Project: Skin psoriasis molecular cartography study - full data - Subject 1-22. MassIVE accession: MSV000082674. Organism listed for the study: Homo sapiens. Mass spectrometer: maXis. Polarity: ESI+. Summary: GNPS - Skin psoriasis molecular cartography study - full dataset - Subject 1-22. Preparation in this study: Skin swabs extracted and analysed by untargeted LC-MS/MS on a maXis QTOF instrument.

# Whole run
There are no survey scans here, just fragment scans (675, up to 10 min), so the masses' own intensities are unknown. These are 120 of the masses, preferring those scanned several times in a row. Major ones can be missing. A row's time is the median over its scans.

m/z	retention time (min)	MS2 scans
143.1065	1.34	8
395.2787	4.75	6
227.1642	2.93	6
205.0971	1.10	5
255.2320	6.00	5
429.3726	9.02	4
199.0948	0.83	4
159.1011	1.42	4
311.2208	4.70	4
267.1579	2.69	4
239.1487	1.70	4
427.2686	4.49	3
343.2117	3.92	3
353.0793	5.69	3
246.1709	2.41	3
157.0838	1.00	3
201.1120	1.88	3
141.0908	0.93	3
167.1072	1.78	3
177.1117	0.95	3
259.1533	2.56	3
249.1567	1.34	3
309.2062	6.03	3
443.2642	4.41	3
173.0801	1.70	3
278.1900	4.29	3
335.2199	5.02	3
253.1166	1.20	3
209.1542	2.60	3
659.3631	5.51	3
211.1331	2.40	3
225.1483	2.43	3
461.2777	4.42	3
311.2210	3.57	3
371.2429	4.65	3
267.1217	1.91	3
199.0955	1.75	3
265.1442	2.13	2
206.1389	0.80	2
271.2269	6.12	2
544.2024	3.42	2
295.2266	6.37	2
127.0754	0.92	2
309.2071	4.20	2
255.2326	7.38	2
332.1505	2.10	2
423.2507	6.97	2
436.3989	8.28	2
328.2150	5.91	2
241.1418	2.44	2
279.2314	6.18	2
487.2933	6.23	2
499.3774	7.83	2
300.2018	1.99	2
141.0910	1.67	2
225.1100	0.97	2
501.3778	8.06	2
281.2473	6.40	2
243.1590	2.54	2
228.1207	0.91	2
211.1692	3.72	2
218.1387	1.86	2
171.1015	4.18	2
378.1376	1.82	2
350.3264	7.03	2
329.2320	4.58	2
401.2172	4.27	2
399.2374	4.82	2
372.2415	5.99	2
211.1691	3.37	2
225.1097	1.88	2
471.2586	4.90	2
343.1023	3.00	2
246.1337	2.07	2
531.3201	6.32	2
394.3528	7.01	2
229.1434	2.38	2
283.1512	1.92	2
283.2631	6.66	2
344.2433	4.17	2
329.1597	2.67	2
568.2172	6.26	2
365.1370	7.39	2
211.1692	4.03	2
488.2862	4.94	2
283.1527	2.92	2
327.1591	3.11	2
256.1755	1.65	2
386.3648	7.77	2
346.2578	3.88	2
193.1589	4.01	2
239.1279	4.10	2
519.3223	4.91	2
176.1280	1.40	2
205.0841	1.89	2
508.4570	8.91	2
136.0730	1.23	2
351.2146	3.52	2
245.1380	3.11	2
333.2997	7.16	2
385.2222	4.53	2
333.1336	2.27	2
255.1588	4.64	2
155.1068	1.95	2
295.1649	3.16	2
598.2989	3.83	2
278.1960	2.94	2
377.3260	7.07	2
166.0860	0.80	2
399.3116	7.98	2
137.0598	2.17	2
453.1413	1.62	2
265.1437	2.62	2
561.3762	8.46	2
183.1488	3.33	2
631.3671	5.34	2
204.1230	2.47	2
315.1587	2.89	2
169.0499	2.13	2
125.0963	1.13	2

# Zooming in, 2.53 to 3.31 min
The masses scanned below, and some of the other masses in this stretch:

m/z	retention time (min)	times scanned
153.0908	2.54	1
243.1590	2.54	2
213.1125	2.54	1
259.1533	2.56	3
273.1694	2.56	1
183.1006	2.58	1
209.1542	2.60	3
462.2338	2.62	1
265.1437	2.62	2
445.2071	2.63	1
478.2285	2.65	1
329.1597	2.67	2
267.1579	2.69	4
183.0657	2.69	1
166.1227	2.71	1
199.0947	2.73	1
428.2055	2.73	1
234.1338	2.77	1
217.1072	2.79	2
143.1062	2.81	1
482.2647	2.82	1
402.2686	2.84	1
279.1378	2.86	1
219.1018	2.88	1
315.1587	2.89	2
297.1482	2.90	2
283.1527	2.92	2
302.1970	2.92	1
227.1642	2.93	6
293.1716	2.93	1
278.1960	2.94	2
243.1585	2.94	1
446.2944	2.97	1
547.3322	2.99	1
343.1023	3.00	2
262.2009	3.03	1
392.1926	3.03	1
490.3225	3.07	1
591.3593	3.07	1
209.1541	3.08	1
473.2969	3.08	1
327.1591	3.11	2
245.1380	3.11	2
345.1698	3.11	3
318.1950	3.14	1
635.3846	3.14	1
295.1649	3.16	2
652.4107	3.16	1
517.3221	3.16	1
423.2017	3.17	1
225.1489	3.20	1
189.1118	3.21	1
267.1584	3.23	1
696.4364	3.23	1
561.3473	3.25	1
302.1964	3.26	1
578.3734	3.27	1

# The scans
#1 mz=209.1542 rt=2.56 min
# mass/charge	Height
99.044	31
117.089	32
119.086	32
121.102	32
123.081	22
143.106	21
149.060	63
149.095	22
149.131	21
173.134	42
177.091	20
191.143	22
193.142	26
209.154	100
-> Composition C13H21O2+; not identified further. A better scan would help confirm this.

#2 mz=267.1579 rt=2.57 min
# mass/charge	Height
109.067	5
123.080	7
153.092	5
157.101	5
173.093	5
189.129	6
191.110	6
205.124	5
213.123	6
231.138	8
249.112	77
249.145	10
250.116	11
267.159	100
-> Best ion formula, uncertain: C15H23O4+.

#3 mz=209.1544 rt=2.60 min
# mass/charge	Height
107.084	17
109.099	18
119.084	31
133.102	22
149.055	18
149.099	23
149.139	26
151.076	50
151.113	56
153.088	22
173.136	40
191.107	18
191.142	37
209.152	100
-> Composition C13H21O2+; not identified further.

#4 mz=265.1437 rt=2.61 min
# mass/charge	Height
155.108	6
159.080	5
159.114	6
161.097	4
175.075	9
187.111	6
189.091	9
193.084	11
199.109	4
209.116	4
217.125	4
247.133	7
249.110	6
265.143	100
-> Composition C15H21O4+; not identified further. Confidence 1.00.
Assigned peaks:
159.080 C11H11O+
161.097 C11H13O+
175.075 C11H11O2+
187.111 C13H15O+
189.091 C12H13O2+
193.084 C11H13O3+
209.116 C12H17O3+
247.133 C15H19O3+
249.110 C14H17O4+
265.143 precursor

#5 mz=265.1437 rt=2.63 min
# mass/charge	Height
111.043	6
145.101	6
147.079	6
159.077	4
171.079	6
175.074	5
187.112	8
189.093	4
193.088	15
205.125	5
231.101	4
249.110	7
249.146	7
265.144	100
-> Composition C15H21O4+; not identified further.

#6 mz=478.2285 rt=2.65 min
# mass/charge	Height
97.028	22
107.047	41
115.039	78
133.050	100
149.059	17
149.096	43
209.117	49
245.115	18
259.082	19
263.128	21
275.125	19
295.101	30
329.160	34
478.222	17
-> C21H32O11, [M+NH4]+, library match (level 2). SMILES CC(CCc1ccc(O)cc1)OC1OC(COC2OCC(O)(CO)C2O)C(O)C(O)C1O Regioisomers cannot be ruled out by MS2.
Assigned peaks:
97.028 C5H5O2+
115.039 C5H7O3+
133.050 C5H9O4+
149.059 C9H9O2+
149.096 C10H13O+
209.117 C12H17O3+
259.082 C11H15O7+
295.101 C11H19O9+
329.160 C16H25O7+
478.222 precursor

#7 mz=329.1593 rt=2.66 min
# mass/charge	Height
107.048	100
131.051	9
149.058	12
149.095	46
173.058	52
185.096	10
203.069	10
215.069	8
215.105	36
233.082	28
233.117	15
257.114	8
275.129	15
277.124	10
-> Likely formula C16H24O7 ([M+H]+, ion C16H25O7+). Confidence 0.96.
Chance of each structure for C16H24O7 [M+H]+:
Rhododendrin, CC(CCc1ccc(O)cc1)OC1OC(CO)C(O)C(O)C1O: 0.47
CC(O)CCc1ccc(OC2OC(CO)C(O)C(O)C2O)cc1: 0.10
other: 0.43
Assigned peaks:
107.048 C7H7O+
149.095 C10H13O+
185.096 C13H13O+
215.069 C13H11O3+
215.105 C14H15O2+
233.082 C13H13O4+
233.117 C14H17O3+
275.129 C16H19O4+

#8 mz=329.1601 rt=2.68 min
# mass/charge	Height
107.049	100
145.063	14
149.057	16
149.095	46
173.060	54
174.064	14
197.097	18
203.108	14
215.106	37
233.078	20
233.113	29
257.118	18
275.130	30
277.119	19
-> Best ion formula, uncertain: C16H25O7+. A better scan would help confirm this. Confidence 0.72.
Assigned peaks:
107.049 C7H7O+
149.095 C10H13O+
173.060 C11H9O2+
197.097 C14H13O+
203.108 C13H15O2+
215.106 C14H15O2+
257.118 C16H17O3+

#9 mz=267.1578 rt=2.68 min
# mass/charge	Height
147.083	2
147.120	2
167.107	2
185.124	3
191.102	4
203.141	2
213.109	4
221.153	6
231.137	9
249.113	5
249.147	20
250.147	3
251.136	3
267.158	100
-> Likely formula C15H22O4 ([M+H]+, ion C15H23O4+). Confidence 0.81.
Chance of each structure for C15H22O4 [M+H]+:
CC1=COC2OC3(C)CCC4C(C)CCC1C24OO3: 0.14
other: 0.86
Assigned peaks:
167.107 C10H15O2+
221.153 C14H21O2+
231.137 C15H19O2+
249.147 C15H21O3+
267.158 precursor

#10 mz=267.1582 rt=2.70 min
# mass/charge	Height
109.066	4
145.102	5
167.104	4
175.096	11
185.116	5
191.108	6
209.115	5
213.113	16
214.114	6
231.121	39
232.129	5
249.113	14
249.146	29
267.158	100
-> Likely formula C15H22O4 ([M+H]+, ion C15H23O4+). Confidence 0.84.
Chance of each structure for C15H22O4 [M+H]+:
CC1=COC2OC3(C)CCC4C(C)CCC1C24OO3: 0.44
C=C1C(O)OC2C1CCC(CO)=CCCC1(C)OC21: 0.04
other: 0.52
Assigned peaks:
109.066 C7H9O+
145.102 C11H13+
175.096 C8H15O4+
185.116 C10H17O3+
191.108 C12H15O2+
213.113 C11H17O4+
249.146 C15H21O3+
267.158 precursor

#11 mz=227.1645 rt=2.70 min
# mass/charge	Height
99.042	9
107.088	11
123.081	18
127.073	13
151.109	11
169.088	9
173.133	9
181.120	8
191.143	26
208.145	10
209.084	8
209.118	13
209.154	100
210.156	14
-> Composition C13H23O3+; not identified further. Confidence 0.99.
Assigned peaks:
123.081 C8H11O+
173.133 C13H17+
191.143 C13H19O+
208.145 C13H20O2+•
209.154 C13H21O2+

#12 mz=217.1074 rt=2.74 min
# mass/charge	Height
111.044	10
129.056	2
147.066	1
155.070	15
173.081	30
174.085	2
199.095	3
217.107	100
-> Composition C10H17O5+; not identified further. A better scan would help confirm this. Confidence 0.93.
Assigned peaks:
111.044 C6H7O2+
155.070 C8H11O3+
173.081 C8H13O4+
199.095 C10H15O4+
217.107 precursor

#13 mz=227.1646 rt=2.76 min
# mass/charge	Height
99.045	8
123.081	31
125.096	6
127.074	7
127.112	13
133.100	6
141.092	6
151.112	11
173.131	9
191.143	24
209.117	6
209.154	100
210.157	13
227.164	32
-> Composition C13H23O3+; not identified further. Confidence 1.00.
Assigned peaks:
99.045 C5H7O2+
123.081 C8H11O+
125.096 C8H13O+
127.074 C7H11O2+
127.112 C8H15O+
133.100 C10H13+
151.112 C10H15O+
191.143 C13H19O+
209.154 C13H21O2+
227.164 precursor

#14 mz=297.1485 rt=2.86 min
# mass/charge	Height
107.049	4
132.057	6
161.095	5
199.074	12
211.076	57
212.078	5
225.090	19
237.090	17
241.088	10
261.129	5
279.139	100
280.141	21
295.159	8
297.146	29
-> Composition C19H21O3+; not identified further. Confidence 1.00.
Assigned peaks:
107.049 C7H7O+
161.095 C11H13O+
199.074 C13H11O2+
211.076 C14H11O2+
225.090 C15H13O2+
237.090 C16H13O2+
261.129 C19H17O+
279.139 C19H19O2+
297.146 precursor

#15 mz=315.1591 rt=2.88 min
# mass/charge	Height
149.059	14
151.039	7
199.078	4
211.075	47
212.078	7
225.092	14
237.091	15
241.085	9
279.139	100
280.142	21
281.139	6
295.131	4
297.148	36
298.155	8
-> Composition C19H23O4+; not identified further. Confidence 1.00.
Assigned peaks:
149.059 C9H9O2+
151.039 C8H7O3+
211.075 C14H11O2+
225.092 C15H13O2+
237.091 C16H13O2+
241.085 C15H13O3+
279.139 C19H19O2+
297.148 C19H21O3+

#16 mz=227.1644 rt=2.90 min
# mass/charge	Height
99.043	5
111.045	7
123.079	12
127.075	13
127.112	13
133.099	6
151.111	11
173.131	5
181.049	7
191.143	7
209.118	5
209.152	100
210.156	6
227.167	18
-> Composition C13H23O3+; not identified further. Confidence 0.98.
Assigned peaks:
99.043 C5H7O2+
111.045 C6H7O2+
123.079 C8H11O+
127.075 C7H11O2+
127.112 C8H15O+
151.111 C10H15O+
173.131 C13H17+
191.143 C13H19O+
209.152 C13H21O2+

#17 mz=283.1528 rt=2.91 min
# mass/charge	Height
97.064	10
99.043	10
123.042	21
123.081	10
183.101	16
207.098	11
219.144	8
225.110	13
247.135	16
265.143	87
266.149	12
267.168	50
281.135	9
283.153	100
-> Best ion formula, uncertain: C15H23O5+. Confidence 0.58.
Assigned peaks:
97.064 C6H9O+
99.043 C5H7O2+
123.081 C8H11O+
183.101 C10H15O3+
225.110 C12H17O4+
265.143 C15H21O4+
283.153 precursor

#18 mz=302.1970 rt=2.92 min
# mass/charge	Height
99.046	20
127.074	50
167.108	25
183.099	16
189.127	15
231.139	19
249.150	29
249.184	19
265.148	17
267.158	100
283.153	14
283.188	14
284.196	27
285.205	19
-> Best ion formula, uncertain: C15H28NO5+. Confidence 0.87.
Assigned peaks:
127.074 C7H11O2+
167.108 C10H15O2+
189.127 C13H17O+
231.139 C15H19O2+
249.150 C15H21O3+
267.158 C15H23O4+

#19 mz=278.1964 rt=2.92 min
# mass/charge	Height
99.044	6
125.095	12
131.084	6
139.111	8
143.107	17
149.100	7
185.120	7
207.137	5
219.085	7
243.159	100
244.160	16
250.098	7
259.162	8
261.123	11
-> Best ion formula, uncertain: C13H28NO5+. Confidence 0.58.
Assigned peaks:
99.044 C5H7O2+
139.111 C9H15O+
143.107 C8H15O2+
207.137 C13H19O2+
243.159 C13H23O4+

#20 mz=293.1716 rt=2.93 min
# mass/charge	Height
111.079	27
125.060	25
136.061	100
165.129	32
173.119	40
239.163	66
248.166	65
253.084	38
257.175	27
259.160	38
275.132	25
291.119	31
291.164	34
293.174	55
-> Low-mass fragments fit 125.060 C7H9O2+.

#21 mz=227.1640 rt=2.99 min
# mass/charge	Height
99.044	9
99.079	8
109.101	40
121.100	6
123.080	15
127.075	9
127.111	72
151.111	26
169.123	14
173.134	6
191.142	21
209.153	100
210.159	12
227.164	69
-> Composition C13H23O3+; not identified further. Confidence 1.00.
Assigned peaks:
99.044 C5H7O2+
99.079 C6H11O+
109.101 C8H13+
121.100 C9H13+
123.080 C8H11O+
127.075 C7H11O2+
127.111 C8H15O+
151.111 C10H15O+
169.123 C10H17O2+
191.142 C13H19O+
209.153 C13H21O2+
227.164 precursor

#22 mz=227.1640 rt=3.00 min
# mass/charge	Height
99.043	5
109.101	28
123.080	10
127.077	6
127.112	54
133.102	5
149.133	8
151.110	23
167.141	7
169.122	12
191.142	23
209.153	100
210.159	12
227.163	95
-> Composition C13H23O3+; not identified further. Confidence 1.00.
Assigned peaks:
109.101 C8H13+
123.080 C8H11O+
127.112 C8H15O+
133.102 C10H13+
149.133 C11H17+
169.122 C10H17O2+
191.142 C13H19O+
209.153 C13H21O2+
227.163 precursor

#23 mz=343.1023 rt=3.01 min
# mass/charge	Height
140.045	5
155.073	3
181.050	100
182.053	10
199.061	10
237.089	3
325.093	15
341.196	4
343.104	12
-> [M+H-H2O]+ of C15H20O10; a weak lead is COc1cc(C(=O)OCC2OC(O)C(O)C(O)C2O)cc(OC)c1O or something close to it. Confidence 0.55.
Assigned peaks:
181.050 C9H9O4+
199.061 C9H11O5+
325.093 C15H17O8+
343.104 precursor

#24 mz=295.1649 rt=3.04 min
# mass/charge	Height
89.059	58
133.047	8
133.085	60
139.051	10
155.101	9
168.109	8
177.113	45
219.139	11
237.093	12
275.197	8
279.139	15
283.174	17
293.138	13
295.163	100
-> Likely formula C15H22N2O4 ([M+H]+, ion C15H23N2O4+). A better scan would help confirm this. Confidence 0.74.
Assigned peaks:
139.051 C6H7N2O2+
219.139 C14H19O2+
295.163 precursor

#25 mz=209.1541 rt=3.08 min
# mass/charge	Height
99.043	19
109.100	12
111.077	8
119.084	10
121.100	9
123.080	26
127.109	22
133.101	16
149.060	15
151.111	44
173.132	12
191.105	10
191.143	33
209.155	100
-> Composition C13H21O2+; not identified further. Confidence 1.00.
Assigned peaks:
99.043 C5H7O2+
119.084 C9H11+
121.100 C9H13+
123.080 C8H11O+
133.101 C10H13+
151.111 C10H15O+
173.132 C13H17+
191.143 C13H19O+
209.155 precursor

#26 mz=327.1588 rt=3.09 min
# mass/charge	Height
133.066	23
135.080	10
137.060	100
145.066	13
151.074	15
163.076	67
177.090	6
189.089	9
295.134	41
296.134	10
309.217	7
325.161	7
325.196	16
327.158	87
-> Composition C20H23O4+; not identified further. Confidence 1.00.
Assigned peaks:
135.080 C9H11O+
137.060 C8H9O2+
145.066 C10H9O+
151.074 C9H11O2+
163.076 C10H11O2+
177.090 C11H13O2+
295.134 C19H19O3+
327.158 precursor

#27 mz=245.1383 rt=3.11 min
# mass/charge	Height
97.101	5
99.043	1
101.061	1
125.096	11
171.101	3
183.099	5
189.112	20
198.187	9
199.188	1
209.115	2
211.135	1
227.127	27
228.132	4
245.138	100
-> Composition C12H21O5+; not identified further. Confidence 0.96.
Assigned peaks:
97.101 C7H13+
99.043 C5H7O2+
101.061 C5H9O2+
125.096 C8H13O+
171.101 C9H15O3+
189.112 C9H17O4+
209.115 C12H17O3+
227.127 C12H19O4+
245.138 precursor

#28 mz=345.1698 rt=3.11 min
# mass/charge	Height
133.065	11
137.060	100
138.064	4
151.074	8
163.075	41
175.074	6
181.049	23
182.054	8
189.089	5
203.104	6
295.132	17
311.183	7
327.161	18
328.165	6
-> Composition C20H25O5+; not identified further. Confidence 1.00.
Assigned peaks:
133.065 C9H9O+
137.060 C8H9O2+
151.074 C9H11O2+
163.075 C10H11O2+
175.074 C11H11O2+
181.049 C9H9O4+
189.089 C12H13O2+
295.132 C19H19O3+
327.161 C20H23O4+

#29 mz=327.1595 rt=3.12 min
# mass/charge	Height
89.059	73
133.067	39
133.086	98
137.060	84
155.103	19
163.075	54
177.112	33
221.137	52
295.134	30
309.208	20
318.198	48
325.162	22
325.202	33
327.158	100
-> Composition C20H23O4+; not identified further. Confidence 0.99.
Chance of each structure for C20H26O6 [M+H-2H2O]+:
Secoisolariciresinol, COc1cc(CC(CO)C(CO)Cc2ccc(O)c(OC)c2)ccc1O: 0.25
other: 0.75
Assigned peaks:
137.060 C8H9O2+
163.075 C10H11O2+
295.134 C19H19O3+
327.158 precursor

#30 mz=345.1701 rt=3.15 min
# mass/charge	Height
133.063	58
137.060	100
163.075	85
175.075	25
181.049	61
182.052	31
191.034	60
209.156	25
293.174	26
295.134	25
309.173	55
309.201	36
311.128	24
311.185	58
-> Composition C20H25O5+; not identified further.

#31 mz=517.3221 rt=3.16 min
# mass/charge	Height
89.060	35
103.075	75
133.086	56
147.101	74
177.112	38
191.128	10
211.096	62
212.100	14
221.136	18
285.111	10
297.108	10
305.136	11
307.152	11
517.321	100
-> Likely formula C23H48O12 ([M+H]+, ion C23H49O12+). Confidence 0.94. Likely class: Organooxygen compounds.
Chance of each structure for C23H48O12 [M+H]+:
COCCOCCOCCOCCOCCOCCOCCOCCOCCOCCOCCO: 0.52
CC(O)COCCOCCOCCOCCOCCOCCOCCOCCOCCOCCO: 0.04
other: 0.44
Assigned peaks:
89.060 C4H9O2+
103.075 C5H11O2+
133.086 C6H13O3+
147.101 C7H15O3+
177.112 C8H17O4+
191.128 C9H19O4+
211.096 C11H15O4+
517.321 precursor

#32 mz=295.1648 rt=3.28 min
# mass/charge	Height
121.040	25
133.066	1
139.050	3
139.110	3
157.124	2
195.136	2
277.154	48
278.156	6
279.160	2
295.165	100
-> Best ion formula, uncertain: C15H23N2O4+. A better scan would help confirm this. Confidence 0.73.
Assigned peaks:
121.040 C6H5N2O+
139.050 C6H7N2O2+
195.136 C12H19O2+
277.154 C15H21N2O3+
295.165 precursor

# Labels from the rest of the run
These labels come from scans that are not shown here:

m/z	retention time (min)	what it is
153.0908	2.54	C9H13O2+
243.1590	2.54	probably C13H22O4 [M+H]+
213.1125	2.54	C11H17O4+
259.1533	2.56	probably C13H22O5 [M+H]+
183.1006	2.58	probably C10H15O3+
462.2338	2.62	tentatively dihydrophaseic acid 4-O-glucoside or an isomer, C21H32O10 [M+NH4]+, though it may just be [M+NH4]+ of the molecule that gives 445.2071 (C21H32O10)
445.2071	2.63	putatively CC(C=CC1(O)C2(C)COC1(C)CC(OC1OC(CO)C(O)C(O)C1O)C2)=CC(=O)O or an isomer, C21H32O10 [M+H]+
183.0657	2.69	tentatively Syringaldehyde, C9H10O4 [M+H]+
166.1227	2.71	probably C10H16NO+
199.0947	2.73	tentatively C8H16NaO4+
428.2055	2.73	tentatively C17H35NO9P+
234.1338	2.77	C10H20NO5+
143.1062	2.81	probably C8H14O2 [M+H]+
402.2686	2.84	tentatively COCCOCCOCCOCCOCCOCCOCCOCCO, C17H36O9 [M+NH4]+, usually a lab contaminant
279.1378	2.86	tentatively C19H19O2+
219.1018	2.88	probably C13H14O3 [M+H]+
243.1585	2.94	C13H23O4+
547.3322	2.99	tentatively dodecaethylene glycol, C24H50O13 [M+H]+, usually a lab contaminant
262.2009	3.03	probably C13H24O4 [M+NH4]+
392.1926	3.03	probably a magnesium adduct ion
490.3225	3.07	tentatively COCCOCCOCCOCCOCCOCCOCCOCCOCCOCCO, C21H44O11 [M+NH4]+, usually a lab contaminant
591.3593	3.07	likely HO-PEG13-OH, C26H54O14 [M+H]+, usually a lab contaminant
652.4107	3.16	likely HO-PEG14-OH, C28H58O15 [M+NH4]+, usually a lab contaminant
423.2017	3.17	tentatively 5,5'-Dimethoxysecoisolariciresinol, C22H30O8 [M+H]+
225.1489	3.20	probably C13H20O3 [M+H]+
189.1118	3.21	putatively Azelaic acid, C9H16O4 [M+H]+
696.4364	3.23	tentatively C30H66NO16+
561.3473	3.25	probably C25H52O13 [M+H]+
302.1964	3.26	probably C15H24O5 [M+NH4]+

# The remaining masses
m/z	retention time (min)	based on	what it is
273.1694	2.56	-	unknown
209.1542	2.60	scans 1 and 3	probably C13H21O2+
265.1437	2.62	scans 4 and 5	C15H21O4+
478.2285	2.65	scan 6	putatively CC(CCc1ccc(O)cc1)OC1OC(COC2OCC(O)(CO)C2O)C(O)C(O)C1O or an isomer, C21H32O11 [M+NH4]+
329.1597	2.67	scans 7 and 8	probably C16H24O7 [M+H]+
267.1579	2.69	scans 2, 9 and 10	probably C15H22O4 [M+H]+
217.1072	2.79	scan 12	probably C10H17O5+
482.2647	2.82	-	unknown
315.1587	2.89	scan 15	C19H23O4+
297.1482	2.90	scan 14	C19H21O3+
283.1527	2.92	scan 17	tentatively C15H23O5+
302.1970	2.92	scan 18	tentatively C15H28NO5+
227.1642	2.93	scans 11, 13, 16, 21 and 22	C13H23O3+
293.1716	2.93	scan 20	unknown
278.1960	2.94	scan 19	tentatively C13H28NO5+
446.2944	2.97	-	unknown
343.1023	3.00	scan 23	tentatively COc1cc(C(=O)OCC2OC(O)C(O)C(O)C2O)cc(OC)c1O or an isomer, C15H20O10 [M+H-H2O]+
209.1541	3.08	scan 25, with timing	probably [M+H-2H2O]+ of the molecule that gives 262.2009 (C13H24O4)
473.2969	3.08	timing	probably [M+H]+ of the molecule that gives 490.3225 (tentatively COCCOCCOCCOCCOCCOCCOCCOCCOCCOCCO), usually a lab contaminant
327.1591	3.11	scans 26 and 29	C20H23O4+
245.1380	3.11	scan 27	C12H21O5+
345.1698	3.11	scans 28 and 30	C20H25O5+
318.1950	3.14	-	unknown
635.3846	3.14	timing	probably [M+H]+ of the molecule that gives 652.4107 (likely HO-PEG14-OH), usually a lab contaminant
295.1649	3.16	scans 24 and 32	probably C15H22N2O4 [M+H]+
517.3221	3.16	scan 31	probably C23H48O12 [M+H]+
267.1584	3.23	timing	probably [M+H-H2O]+ of the molecule that gives 302.1964 (C15H24O5)
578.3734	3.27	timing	probably [M+NH4]+ of the molecule that gives 561.3473 (C25H52O13)

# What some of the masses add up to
- At 3.03 min, 2 masses probably come from one molecule, C13H24O4: 262.2009 [M+NH4]+ and 209.1541 [M+H-2H2O]+.
- At 3.07 min, 2 masses probably come from one molecule, tentatively COCCOCCOCCOCCOCCOCCOCCOCCOCCOCCO (C21H44O11), usually a lab contaminant: 490.3225 [M+NH4]+ and 473.2969 [M+H]+.
- At 3.16 min, 2 masses probably come from one molecule, likely HO-PEG14-OH (C28H58O15), usually a lab contaminant: 652.4107 [M+NH4]+ and 635.3846 [M+H]+.
- At 3.25 min, 2 masses probably come from one molecule, C25H52O13: 561.3473 [M+H]+ and 578.3734 [M+NH4]+.
- At 3.26 min, 2 masses probably come from one molecule, C15H24O5: 302.1964 [M+NH4]+ and 267.1584 [M+H-H2O]+.